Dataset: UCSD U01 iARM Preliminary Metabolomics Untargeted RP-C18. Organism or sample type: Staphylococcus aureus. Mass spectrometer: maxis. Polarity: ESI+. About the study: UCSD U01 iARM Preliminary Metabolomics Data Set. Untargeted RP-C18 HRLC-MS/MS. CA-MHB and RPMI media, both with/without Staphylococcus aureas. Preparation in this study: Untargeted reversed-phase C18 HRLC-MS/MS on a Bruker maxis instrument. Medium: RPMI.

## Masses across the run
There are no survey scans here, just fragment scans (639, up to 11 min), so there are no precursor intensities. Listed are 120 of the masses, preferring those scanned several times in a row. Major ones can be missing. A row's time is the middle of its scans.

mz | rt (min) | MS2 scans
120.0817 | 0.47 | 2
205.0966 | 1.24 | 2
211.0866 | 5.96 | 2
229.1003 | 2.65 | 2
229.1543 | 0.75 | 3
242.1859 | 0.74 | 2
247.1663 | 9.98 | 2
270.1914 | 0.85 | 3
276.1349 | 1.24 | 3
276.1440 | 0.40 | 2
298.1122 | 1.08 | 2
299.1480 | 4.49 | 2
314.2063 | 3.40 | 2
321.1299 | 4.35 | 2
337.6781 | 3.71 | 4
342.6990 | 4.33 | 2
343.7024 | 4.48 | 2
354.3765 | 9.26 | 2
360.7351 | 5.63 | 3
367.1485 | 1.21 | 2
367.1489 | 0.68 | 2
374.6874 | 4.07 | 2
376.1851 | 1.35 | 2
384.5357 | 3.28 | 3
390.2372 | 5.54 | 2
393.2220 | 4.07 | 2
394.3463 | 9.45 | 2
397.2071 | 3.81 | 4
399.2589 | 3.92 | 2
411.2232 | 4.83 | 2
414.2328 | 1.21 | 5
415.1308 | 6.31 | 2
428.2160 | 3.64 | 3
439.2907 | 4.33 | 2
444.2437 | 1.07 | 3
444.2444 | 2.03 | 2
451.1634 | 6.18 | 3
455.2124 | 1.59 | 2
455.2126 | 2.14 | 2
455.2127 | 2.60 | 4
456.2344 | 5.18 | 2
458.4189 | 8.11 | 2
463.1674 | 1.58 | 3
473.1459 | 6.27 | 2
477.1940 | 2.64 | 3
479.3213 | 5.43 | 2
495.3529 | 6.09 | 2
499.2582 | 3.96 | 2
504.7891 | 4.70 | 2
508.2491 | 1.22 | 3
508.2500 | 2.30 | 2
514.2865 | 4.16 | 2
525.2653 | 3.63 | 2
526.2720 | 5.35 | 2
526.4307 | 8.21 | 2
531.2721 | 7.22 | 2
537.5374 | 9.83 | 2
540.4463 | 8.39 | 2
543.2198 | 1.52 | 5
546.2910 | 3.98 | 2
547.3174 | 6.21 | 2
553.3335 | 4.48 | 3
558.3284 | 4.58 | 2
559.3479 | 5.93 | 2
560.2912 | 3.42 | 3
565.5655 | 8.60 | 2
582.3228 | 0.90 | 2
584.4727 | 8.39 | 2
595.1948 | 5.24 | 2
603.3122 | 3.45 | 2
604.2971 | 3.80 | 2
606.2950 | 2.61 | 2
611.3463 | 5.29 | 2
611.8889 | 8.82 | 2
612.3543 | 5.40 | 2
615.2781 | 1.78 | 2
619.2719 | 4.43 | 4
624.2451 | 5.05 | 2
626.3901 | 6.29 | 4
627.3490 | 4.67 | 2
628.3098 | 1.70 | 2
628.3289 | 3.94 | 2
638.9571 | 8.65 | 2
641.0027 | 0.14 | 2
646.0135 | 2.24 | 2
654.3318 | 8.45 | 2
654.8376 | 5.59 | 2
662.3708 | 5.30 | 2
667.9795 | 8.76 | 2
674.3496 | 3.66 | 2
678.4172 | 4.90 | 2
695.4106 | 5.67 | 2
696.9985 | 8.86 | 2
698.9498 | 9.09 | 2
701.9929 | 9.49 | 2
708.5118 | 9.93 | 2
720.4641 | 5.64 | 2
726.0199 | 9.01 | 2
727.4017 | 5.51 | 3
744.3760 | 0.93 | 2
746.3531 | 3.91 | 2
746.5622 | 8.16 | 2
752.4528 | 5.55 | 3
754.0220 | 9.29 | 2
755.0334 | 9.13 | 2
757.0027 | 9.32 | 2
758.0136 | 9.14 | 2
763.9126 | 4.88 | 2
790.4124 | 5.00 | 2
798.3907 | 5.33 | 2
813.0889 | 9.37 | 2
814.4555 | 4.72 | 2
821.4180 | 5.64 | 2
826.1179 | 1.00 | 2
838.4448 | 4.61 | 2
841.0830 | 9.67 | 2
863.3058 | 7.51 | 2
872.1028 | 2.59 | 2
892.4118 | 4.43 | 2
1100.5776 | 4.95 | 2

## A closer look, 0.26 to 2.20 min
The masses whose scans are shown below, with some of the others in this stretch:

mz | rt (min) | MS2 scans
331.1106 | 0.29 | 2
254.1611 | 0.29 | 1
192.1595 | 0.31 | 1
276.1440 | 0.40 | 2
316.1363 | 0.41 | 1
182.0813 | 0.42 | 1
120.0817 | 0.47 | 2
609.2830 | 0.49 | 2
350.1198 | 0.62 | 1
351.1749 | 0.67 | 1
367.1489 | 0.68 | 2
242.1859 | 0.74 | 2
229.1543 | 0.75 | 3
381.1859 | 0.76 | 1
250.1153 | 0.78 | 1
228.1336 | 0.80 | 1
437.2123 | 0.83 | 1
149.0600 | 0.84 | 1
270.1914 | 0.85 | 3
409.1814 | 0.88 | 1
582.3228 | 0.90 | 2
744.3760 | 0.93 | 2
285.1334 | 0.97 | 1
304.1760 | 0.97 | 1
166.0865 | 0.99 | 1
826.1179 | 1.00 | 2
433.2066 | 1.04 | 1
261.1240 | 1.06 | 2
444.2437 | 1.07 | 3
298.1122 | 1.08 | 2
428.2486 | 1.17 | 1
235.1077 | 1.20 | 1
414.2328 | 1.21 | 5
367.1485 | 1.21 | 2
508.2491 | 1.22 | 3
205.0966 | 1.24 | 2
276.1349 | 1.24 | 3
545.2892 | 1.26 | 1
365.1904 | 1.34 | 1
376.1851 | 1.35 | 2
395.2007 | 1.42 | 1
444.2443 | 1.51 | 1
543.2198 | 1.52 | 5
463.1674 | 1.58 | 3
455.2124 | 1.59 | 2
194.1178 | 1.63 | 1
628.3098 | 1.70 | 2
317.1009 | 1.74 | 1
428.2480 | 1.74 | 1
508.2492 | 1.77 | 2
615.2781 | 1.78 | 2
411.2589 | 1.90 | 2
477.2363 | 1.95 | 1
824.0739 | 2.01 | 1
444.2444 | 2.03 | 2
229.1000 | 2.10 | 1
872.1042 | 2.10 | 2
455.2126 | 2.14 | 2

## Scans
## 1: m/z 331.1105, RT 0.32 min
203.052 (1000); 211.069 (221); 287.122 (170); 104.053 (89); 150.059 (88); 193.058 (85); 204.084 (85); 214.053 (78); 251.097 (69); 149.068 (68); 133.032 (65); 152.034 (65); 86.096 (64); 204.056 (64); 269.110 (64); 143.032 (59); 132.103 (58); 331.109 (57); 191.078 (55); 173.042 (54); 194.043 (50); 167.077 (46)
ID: Ion C11H20N2NaO8+, likely [M+Na]+ of C11H20N2O8; structure open. Confidence 0.79.
Candidates for C11H20N2O8 [M+Na]+, with the chance of each:
  11% NC(=O)CCC(NC(C=O)C(O)C(O)C(O)CO)C(=O)O (in silico)
  4% NC(=O)CCC(N)C(=O)OC(C=O)C(O)C(O)C(O)CO
  3% NC(CCC(=O)NC(C=O)C(O)C(O)C(O)CO)C(=O)O
  82% not listed
Peak formulas, by exact mass:
  86.096 = C5H12N+
  132.103 = C6H14NO2+
  149.068 = C6H10N2NaO+
  191.078 = C8H12N2NaO2+
  193.058 = C7H10N2NaO3+
  194.043 = C7H9NNaO4+
  204.084 = C6H15NNaO5+
  211.069 = C7H12N2NaO4+
  269.110 = C10H18N2NaO5+ (loss of CH2O3)
  287.122 = C10H20N2NaO6+ (loss of CO2)
  331.109 = C11H20N2NaO8+ (precursor)

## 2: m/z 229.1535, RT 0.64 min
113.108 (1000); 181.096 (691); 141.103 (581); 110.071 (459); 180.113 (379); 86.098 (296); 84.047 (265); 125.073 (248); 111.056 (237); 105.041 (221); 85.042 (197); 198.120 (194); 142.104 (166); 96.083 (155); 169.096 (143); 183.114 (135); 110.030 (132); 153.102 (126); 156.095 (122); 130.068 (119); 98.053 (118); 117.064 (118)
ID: Ion C11H21N2O3+, likely [M+H]+ of C11H20N2O3; structure open. A better scan would help confirm this. Confidence 0.89.
Peak formulas, by exact mass:
  85.042 = C3H5N2O+
  86.098 = C5H12N+
  96.083 = C6H10N+
  111.056 = C5H7N2O+
  113.108 = C6H13N2+
  125.073 = C6H9N2O+
  141.103 = C7H13N2O+ (loss of C4H8O2)
  153.102 = C8H13N2O+ (loss of C3H8O2)
  169.096 = C8H13N2O2+ (loss of C3H8O)
  181.096 = C9H13N2O2+
  183.114 = C9H15N2O2+ (loss of C2H6O)

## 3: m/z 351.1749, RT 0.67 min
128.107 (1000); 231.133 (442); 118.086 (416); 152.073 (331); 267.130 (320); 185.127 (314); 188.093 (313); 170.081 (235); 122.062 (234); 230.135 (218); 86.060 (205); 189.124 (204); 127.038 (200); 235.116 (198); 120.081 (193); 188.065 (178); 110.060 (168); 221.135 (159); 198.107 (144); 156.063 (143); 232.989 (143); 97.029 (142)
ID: Neutral losses: C6H10O5 to 189.124. Fragments with one fitting formula: 118.086 C5H12NO2+, 86.060 C4H8NO+.

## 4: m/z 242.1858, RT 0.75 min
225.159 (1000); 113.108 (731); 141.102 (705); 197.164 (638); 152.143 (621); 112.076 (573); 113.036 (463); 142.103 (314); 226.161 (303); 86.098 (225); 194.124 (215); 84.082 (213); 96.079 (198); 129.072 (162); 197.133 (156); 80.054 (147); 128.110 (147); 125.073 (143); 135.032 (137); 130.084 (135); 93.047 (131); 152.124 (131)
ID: Ion C12H24N3O2+, likely [M+H]+ of C12H23N3O2; structure open. A better scan would help confirm this. Confidence 0.78.
Candidates for C12H23N3O2 [M+H]+, with the chance of each:
  21% 3-(4-aminobutyl)-6-(2-methylpropyl)piperazine-2,5-dione, CC(C)CC1NC(=O)C(CCCCN)NC1=O
  6% 3-(4-aminobutyl)-6-[(2S)-butan-2-yl]piperazine-2,5-dione, CCC(C)C1NC(=O)C(CCCCN)NC1=O (in silico)
  73% not listed
Peak formulas, by exact mass:
  84.082 = C5H10N+
  86.098 = C5H12N+
  112.076 = C6H10NO+
  113.036 = C4H5N2O2+
  113.108 = C6H13N2+
  125.073 = C6H9N2O+
  141.102 = C7H13N2O+
  152.143 = C10H18N+ (loss of C2H6N2O2)
  197.164 = C11H21N2O+ (loss of CH3NO)
  225.159 = C12H21N2O2+ (loss of NH3)

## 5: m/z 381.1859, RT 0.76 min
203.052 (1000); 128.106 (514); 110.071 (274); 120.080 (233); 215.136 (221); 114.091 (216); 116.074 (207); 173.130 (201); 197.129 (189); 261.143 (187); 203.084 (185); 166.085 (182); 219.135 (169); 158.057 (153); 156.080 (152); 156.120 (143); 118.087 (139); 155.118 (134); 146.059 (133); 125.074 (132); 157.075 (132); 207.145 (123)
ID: Tentative composition C15H29N2O9+. The call may need more than this one scan. Confidence 0.54.
Peak formulas, by exact mass:
  114.091 = C6H12NO+
  118.087 = C5H12NO2+
  120.080 = C8H10N+
  128.106 = C7H14NO+
  146.059 = C9H8NO+
  155.118 = C8H15N2O+
  156.080 = C11H10N+
  157.075 = C10H9N2+
  166.085 = C9H12NO2+
  173.130 = C8H17N2O2+
  197.129 = C10H17N2O2+
  203.084 = C11H11N2O2+
  219.135 = C9H19N2O4+
  261.143 = C11H21N2O5+

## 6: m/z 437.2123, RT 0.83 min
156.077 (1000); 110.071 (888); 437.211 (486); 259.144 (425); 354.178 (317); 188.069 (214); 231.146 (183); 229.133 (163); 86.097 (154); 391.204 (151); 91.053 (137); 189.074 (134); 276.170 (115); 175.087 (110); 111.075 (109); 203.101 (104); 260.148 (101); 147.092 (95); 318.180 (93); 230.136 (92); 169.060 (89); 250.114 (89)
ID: Fragments with one fitting formula: 86.097 C5H12N+. Often a marker: 86.097 (leucine or isoleucine immonium); isomers are possible. Ranked ion formulas (unconfirmed): C18H33N2O10+, score 0.48; C22H33N2O5S+, score 0.11.

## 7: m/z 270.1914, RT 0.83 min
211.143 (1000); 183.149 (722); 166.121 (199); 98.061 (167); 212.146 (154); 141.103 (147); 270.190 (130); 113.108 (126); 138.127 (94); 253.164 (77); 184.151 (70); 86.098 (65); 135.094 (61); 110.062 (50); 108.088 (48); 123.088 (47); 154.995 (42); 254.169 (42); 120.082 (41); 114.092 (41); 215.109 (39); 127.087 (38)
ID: [M+H]+ of C12H23N5O2; a weak lead is cyclo(L-Leu-Arg), CC(C)CC1NC(=O)C(CCCNC(=N)N)NC1=O or something close to it. Confidence 0.59. Class: Carboxylic acids and derivatives.
Peak formulas, by exact mass:
  86.098 = C5H12N+
  98.061 = C5H8NO+
  110.062 = C6H8NO+
  113.108 = C6H13N2+
  114.092 = C6H12NO+
  120.082 = C8H10N+
  138.127 = C9H16N+
  141.103 = C7H13N2O+
  253.164 = C12H21N4O2+ (loss of NH3)

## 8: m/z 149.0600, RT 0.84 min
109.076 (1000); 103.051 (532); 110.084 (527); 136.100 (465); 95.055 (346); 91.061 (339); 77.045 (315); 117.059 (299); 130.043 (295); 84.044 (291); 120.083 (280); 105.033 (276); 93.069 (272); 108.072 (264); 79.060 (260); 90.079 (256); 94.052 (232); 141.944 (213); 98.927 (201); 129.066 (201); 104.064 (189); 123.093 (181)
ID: Tentative composition C9H9O2+. Another ion of the same compound would help confirm this. Some main peaks are unassigned, so the spectrum may be mixed.

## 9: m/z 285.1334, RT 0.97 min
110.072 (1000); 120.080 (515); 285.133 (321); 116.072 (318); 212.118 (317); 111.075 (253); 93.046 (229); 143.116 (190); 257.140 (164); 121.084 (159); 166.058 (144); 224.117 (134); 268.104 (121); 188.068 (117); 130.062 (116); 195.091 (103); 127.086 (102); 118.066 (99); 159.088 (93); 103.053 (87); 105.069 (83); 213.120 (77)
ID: Tentative composition C15H17N4O2+. Confidence 0.58.
Candidates for C15H16N4O2 [M+H]+, with the chance of each:
  43% CYCLO(-HIS-PHE), O=C1NC(Cc2cnc[nH]2)C(=O)NC1Cc1ccccc1
  57% not listed
Peak formulas, by exact mass:
  93.046 = C5H5N2+
  103.053 = C8H7+
  105.069 = C8H9+
  110.072 = C5H8N3+
  116.072 = C5H10NO2+
  118.066 = C8H8N+
  120.080 = C8H10N+
  127.086 = C6H11N2O+
  130.062 = C4H8N3O2+
  159.088 = C5H11N4O2+
  195.091 = C13H11N2+ (loss of C2H6N2O2)
  212.118 = C13H14N3+ (loss of C2H3NO2)
  224.117 = C14H14N3+ (loss of CH3NO2)
  257.140 = C14H17N4O+ (loss of CO)
  285.133 = C15H17N4O2+ (precursor)

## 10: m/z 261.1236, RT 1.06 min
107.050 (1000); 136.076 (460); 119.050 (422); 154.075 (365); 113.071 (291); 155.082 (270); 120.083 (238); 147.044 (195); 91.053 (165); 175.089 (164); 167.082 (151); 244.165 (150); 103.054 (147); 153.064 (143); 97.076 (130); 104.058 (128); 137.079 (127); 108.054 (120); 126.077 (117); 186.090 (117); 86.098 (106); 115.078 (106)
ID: Likely cyclo(tyrosyl-prolyl), O=C1NC(Cc2ccc(O)cc2)C(=O)N2CCCC12 or a close isomer (C14H16N2O3, [M+H]+). Confidence 0.78.
Peak formulas, by exact mass:
  86.098 = C5H12N+
  91.053 = C7H7+
  97.076 = C5H9N2+
  103.054 = C8H7+
  107.050 = C7H7O+
  113.071 = C5H9N2O+
  119.050 = C8H7O+
  120.083 = C8H10N+
  136.076 = C8H10NO+
  147.044 = C9H7O2+
  155.082 = C7H11N2O2+
  167.082 = C8H11N2O2+ (loss of C6H6O)
  186.090 = C12H12NO+ (loss of C2H5NO2)

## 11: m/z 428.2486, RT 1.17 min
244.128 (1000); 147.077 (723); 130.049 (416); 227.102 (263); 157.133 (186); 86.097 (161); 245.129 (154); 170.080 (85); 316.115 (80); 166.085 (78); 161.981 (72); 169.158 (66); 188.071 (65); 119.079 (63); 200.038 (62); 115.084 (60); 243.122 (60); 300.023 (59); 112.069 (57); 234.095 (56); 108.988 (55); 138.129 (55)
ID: Ion C19H34N5O6+, likely [M+H]+ of C19H33N5O6; structure open. Confidence 0.86. Class: Polypeptides. A better scan would help confirm this.
Candidates for C19H33N5O6 [M+H]+, with the chance of each:
  11% CCC(C)C(NC(=O)C(C)N)C(=O)N1CCCC1C(=O)NC(CCC(N)=O)C(=O)O (in silico)
  7% CC(C)CC(NC(=O)C(C)N)C(=O)N1CCCC1C(=O)NC(CCC(N)=O)C(=O)O (in silico)
  82% not listed
Peak formulas, by exact mass:
  86.097 = C5H12N+
  130.049 = C5H8NO3+
  138.129 = C9H16N+
  147.077 = C5H11N2O3+
  169.158 = C11H21O+
  188.071 = C11H10NO2+
  227.102 = C10H15N2O4+
  234.095 = C16H12NO+
  243.122 = C12H19O5+

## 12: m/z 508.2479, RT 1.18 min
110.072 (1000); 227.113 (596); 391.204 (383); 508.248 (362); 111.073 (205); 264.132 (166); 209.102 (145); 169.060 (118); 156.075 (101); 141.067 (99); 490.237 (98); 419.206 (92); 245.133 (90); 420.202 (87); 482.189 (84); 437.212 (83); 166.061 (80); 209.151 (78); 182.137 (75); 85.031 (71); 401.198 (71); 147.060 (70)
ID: Ion C22H34N7O7+, likely [M+H]+ of C22H33N7O7; structure open. Confidence 0.82. Class: Polypeptides. A better scan would help confirm this.
Candidates for C22H33N7O7 [M+H]+, with the chance of each:
  10% CC(C)CC(NC(=O)CNC(=O)C1CCC(=O)N1)C(=O)NC(Cc1cnc[nH]1)C(=O)NC(C)C(=O)O (in silico)
  6% CCC(C)C(NC(=O)CNC(=O)C1CCC(=O)N1)C(=O)NC(Cc1cnc[nH]1)C(=O)NC(C)C(=O)O (in silico)
  84% not listed
Peak formulas, by exact mass:
  110.072 = C5H8N3+
  141.067 = C6H9N2O2+
  166.061 = C7H8N3O2+
  401.198 = C19H25N6O4+
  419.206 = C19H27N6O5+ (loss of C3H7NO2)
  420.202 = C18H26N7O5+ (loss of C4H8O2)
  437.212 = C19H29N6O6+ (loss of C3H5NO)
  490.237 = C22H32N7O6+ (loss of H2O)
  508.248 = C22H34N7O7+ (precursor)

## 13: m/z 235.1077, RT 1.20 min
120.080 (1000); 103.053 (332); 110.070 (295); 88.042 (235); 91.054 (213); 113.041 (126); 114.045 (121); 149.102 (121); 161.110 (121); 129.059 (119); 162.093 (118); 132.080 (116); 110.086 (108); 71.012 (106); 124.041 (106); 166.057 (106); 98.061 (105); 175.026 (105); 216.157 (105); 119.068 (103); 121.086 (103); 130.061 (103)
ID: Tentative composition C12H15N2O3+. Confidence 0.83.
Candidates for C12H14N2O3 [M+H]+, with the chance of each:
  14% CYCLO(-PHE-SER), O=C1NC(Cc2ccccc2)C(=O)NC1CO
  86% not listed
Peak formulas, by exact mass:
  71.012 = C3H3O2+
  91.054 = C7H7+
  98.061 = C5H8NO+
  103.053 = C8H7+
  120.080 = C8H10N+
  124.041 = C6H6NO2+
  132.080 = C9H10N+
  161.110 = C10H13N2+ (loss of C2H2O3)
  162.093 = C10H12NO+ (loss of C2H3NO2)

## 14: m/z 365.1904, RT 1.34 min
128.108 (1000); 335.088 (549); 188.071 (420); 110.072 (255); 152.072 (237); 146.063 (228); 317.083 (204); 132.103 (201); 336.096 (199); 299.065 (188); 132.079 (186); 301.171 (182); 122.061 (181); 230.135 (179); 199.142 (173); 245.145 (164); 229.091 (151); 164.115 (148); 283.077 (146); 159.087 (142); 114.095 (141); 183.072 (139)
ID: No confident match or formula.

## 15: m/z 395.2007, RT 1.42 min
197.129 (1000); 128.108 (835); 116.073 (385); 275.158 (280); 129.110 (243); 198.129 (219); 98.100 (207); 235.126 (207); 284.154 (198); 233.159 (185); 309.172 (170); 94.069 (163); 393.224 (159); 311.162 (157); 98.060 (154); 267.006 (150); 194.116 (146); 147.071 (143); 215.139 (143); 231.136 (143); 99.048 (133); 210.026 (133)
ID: Neutral losses: C6H12O6 to 215.139. Fragments with one fitting formula: 116.073 C5H10NO2+. Ranked ion formulas (unconfirmed): C20H31N2O4S+, score 0.09.

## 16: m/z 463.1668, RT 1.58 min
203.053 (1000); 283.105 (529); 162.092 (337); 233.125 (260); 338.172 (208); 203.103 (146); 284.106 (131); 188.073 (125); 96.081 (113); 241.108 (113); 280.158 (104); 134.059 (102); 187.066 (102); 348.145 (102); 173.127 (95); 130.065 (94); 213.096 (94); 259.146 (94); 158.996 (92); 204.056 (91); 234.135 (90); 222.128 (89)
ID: Neutral losses: C6H12O6 to 283.105.

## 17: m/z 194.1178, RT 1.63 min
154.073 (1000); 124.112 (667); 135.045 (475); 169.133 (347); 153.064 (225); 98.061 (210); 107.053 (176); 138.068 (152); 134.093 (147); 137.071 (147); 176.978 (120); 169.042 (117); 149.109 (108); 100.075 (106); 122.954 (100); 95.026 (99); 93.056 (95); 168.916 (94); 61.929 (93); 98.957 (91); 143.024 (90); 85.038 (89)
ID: Ion C11H16NO2+, likely [M+H]+ of C11H15NO2; structure open. Some main peaks are unassigned, so the spectrum may be mixed.

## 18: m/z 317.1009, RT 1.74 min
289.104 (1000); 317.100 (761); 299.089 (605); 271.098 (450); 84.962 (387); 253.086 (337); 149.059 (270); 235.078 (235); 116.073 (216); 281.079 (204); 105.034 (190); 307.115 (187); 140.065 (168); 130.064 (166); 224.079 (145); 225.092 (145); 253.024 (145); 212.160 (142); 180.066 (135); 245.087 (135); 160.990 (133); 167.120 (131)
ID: Tentative composition C17H17O6+.

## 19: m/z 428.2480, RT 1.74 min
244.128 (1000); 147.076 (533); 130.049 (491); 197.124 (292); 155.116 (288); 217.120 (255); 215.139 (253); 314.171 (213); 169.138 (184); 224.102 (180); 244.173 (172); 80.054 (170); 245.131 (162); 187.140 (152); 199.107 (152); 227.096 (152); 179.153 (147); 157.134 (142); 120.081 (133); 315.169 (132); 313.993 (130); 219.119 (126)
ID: Not annotated.

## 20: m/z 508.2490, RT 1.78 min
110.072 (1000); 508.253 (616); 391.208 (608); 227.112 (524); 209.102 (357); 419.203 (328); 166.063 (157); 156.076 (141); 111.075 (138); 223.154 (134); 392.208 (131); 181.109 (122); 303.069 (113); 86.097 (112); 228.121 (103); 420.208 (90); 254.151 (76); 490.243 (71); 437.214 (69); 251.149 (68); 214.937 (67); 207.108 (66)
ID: Ion C22H34N7O7+, likely [M+H]+ of C22H33N7O7; structure open. Confidence 0.72.
Peak formulas, by exact mass:
  86.097 = C5H12N+
  110.072 = C5H8N3+
  156.076 = C6H10N3O2+
  166.063 = C7H8N3O2+
  254.151 = C12H20N3O3+
  303.069 = C8H11N6O7+
  391.208 = C18H27N6O4+
  419.203 = C19H27N6O5+ (loss of C3H7NO2)
  437.214 = C19H29N6O6+ (loss of C3H5NO)
  490.243 = C22H32N7O6+ (loss of H2O)
  508.253 = C22H34N7O7+ (precursor)

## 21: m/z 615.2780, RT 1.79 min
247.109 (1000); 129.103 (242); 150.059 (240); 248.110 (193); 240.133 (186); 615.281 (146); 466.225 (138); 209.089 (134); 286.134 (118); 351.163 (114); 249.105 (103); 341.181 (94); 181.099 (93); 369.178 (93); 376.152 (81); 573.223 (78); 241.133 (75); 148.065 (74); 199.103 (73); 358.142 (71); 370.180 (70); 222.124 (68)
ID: Ion C26H43N6O9S+, likely [M+H]+ of C26H42N6O9S; structure open. A better scan would help confirm this. Confidence 0.79.
Candidates for C26H42N6O9S [M+H]+, with the chance of each:
  15% CSCCC(NC(=O)C1CCCN1C(=O)C(CCC(=O)O)NC(=O)C(CCCCN)NC(=O)C1CCC(=O)N1)C(=O)O (in silico)
  85% not listed
Peak formulas, by exact mass:
  129.103 = C6H13N2O+
  150.059 = C5H12NO2S+
  209.089 = C5H13N4O5+
  222.124 = C11H16N3O2+
  615.281 = C26H43N6O9S+ (precursor)

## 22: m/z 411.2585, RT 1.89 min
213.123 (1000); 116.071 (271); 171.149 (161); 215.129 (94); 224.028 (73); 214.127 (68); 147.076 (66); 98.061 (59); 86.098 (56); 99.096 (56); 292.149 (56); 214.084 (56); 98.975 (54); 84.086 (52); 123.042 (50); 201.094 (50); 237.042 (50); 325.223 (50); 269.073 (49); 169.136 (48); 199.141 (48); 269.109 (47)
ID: [M+H]+ of C20H34N4O5; a weak lead is CC(C)C(N)C(=O)NC(C(=O)N1CCCC1C(=O)N1CCCC1C(=O)O)C(C)C or something close to it. Confidence 0.68.
Peak formulas, by exact mass:
  86.098 = C5H12N+
  98.061 = C5H8NO+
  116.071 = C5H10NO2+
  123.042 = C2H7N2O4+
  147.076 = C5H11N2O3+
  171.149 = C9H19N2O+
  201.094 = C13H13O2+
  213.123 = C10H17N2O3+
  214.084 = C8H12N3O4+
  325.223 = C16H29N4O3+ (loss of C4H6O2)

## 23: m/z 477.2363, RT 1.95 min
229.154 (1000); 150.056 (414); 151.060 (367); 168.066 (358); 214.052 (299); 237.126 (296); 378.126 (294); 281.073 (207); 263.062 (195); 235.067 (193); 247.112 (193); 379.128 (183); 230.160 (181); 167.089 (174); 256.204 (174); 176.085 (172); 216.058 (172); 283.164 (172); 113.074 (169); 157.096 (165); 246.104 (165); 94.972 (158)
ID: Ion C20H37N4O7S+, likely [M+H]+ of C20H36N4O7S; structure open. Confidence 0.85. Class: Polypeptides. A better scan would help confirm this.
Candidates for C20H36N4O7S [M+H]+, with the chance of each:
  7% CCC(C)C(NC(=O)C1CCCN1C(=O)C(CCS(C)=O)NC(=O)C(N)C(C)O)C(=O)O (in silico)
  3% CC(C)CC(NC(=O)C1CCCN1C(=O)C(CCS(C)=O)NC(=O)C(N)C(C)O)C(=O)O (in silico)
  90% not listed
Peak formulas, by exact mass:
  150.056 = C8H8NO2+
  151.060 = C5H11O5+
  157.096 = C7H13N2O2+
  167.089 = C10H15S+
  168.066 = C8H10NO3+
  176.085 = C6H14N3OS+
  229.154 = C11H21N2O3+
  246.104 = C16H12N3+
  256.204 = C13H26N3O2+
  263.062 = C7H11N4O7+
  281.073 = C10H17O7S+
  379.128 = C13H23N4O7S+ (loss of C7H14)

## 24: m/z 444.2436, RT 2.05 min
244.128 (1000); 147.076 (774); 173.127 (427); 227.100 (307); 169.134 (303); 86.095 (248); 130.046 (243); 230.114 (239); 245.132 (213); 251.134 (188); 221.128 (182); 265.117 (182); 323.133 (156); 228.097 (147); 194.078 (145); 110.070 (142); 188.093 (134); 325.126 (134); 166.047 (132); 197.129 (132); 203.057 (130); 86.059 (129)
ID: Fragments with one fitting formula: 86.095 C5H12N+, 86.059 C4H8NO+.

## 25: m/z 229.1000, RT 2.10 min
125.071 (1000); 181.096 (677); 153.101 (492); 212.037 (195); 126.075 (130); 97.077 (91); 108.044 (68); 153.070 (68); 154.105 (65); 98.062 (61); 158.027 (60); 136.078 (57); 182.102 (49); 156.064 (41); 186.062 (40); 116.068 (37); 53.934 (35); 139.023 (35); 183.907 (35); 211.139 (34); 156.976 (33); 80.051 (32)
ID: Ion C10H17N2O2S+, likely [M+H]+ of C10H16N2O2S; structure open. A better scan would help confirm this. Confidence 0.90.
Candidates for C10H16N2O2S [M+H]+, with the chance of each:
  47% cyclo(methionylpropyl), CSCCC1NC(=O)C2CCCN2C1=O
  53% not listed
Peak formulas, by exact mass:
  97.077 = C5H9N2+
  98.062 = C5H8NO+
  108.044 = C6H6NO+
  125.071 = C6H9N2O+
  136.078 = C5H14NOS+ (loss of C5H3NO)
  153.070 = C4H13N2O2S+ (loss of C6H4)
  153.101 = C8H13N2O+ (loss of C2H4OS)
  158.027 = C6H8NO2S+ (loss of C4H9N)
  181.096 = C9H13N2O2+ (loss of CH4S)

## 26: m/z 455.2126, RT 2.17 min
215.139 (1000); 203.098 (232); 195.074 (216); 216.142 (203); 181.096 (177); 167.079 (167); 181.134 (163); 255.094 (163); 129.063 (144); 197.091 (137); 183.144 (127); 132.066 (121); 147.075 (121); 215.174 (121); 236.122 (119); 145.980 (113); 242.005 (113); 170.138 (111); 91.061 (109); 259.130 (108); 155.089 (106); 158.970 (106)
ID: Ion C20H31N4O8+, likely [M+H]+ of C20H30N4O8; structure open. A better scan would help confirm this. Confidence 0.86.
Candidates for C20H30N4O8 [M+H]+, with the chance of each:
  13% CC(C)C(NC(=O)C1CCCN1C(=O)C(CCC(=O)O)NC(=O)C1CCC(=O)N1)C(=O)O (in silico)
  87% not listed
Peak formulas, by exact mass:
  132.066 = C5H10NO3+
  181.096 = C9H13N2O2+
  181.134 = C10H17N2O+
  195.074 = C4H11N4O5+
  197.091 = C9H13N2O3+
  215.139 = C10H19N2O3+
  236.122 = C15H14N3+
  242.005 = C7H4N3O7+
  255.094 = C6H15N4O7+
  259.130 = C11H19N2O5+

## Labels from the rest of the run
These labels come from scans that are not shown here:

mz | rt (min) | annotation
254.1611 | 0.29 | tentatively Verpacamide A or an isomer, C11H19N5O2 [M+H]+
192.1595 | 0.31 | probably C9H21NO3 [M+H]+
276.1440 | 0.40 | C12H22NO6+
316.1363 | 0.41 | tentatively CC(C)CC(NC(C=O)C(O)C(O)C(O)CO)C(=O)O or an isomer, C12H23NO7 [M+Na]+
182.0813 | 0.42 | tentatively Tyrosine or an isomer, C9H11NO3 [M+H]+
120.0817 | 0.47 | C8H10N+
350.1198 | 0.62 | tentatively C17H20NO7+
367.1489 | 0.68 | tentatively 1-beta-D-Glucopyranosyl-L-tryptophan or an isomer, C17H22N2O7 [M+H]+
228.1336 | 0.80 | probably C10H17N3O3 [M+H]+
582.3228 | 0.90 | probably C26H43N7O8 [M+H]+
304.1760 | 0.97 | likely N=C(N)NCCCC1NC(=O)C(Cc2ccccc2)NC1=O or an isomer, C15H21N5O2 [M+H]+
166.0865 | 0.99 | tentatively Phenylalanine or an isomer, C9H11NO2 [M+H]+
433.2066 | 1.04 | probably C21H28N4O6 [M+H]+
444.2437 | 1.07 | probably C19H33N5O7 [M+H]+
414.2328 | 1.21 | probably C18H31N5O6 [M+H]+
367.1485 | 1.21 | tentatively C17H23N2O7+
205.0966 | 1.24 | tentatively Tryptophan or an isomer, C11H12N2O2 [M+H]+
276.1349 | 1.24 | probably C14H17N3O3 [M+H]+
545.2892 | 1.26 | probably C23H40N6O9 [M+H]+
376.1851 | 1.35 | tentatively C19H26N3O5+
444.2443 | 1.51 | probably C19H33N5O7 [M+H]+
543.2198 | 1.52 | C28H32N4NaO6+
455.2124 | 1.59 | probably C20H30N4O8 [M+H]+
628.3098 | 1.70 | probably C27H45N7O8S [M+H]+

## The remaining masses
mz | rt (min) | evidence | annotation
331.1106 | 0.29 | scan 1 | probably C11H20N2O8 [M+Na]+
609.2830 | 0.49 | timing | probably [2M+Na]+ of the molecule that gives 316.1363 (tentatively CC(C)CC(NC(C=O)C(O)C(O)C(O)CO)C(=O)O or an isomer)
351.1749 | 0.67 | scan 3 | no label
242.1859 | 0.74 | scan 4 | probably C12H23N3O2 [M+H]+
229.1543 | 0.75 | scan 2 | probably C11H20N2O3 [M+H]+
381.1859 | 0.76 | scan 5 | tentatively C15H29N2O9+
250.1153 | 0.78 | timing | probably [M+Na]+ of the molecule that gives 228.1336 (C10H17N3O3)
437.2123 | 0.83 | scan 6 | no label
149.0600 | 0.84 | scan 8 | tentatively C9H9O2+ (the spectrum may be mixed)
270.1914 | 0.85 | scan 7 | tentatively cyclo(L-Leu-Arg) or an isomer, C12H23N5O2 [M+H]+
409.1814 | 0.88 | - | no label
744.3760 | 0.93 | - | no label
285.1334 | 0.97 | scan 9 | tentatively C15H17N4O2+
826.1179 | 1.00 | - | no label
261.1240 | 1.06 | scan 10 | likely cyclo(tyrosyl-prolyl) or an isomer, C14H16N2O3 [M+H]+
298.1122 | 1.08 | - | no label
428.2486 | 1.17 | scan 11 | probably C19H33N5O6 [M+H]+
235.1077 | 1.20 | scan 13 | tentatively C12H15N2O3+
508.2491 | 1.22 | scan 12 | probably C22H33N7O7 [M+H]+
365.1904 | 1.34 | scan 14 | no label
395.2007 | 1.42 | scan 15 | no label
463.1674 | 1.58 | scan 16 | no label
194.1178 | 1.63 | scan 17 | probably C11H15NO2 [M+H]+ (the spectrum may be mixed)
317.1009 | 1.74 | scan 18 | tentatively C17H17O6+
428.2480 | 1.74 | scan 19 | no label
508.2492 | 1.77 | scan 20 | probably C22H33N7O7 [M+H]+
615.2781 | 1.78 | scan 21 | probably C26H42N6O9S [M+H]+
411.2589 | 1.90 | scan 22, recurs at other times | tentatively CC(C)C(N)C(=O)NC(C(=O)N1CCCC1C(=O)N1CCCC1C(=O)O)C(C)C or an isomer, C20H34N4O5 [M+H]+ (perhaps background, or a peak's tail)
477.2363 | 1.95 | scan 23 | probably C20H36N4O7S [M+H]+
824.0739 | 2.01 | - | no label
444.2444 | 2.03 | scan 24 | no label
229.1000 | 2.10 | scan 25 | probably C10H16N2O2S [M+H]+
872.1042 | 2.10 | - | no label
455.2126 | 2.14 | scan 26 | probably C20H30N4O8 [M+H]+

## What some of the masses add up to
- At 0.41 min, 2 masses probably come from one molecule, tentatively CC(C)CC(NC(C=O)C(O)C(O)C(O)CO)C(=O)O or an isomer (C12H23NO7): 316.1363 [M+Na]+ and 609.2830 [2M+Na]+.
- At 0.80 min, 2 masses probably come from one molecule, C10H17N3O3: 228.1336 [M+H]+ and 250.1153 [M+Na]+.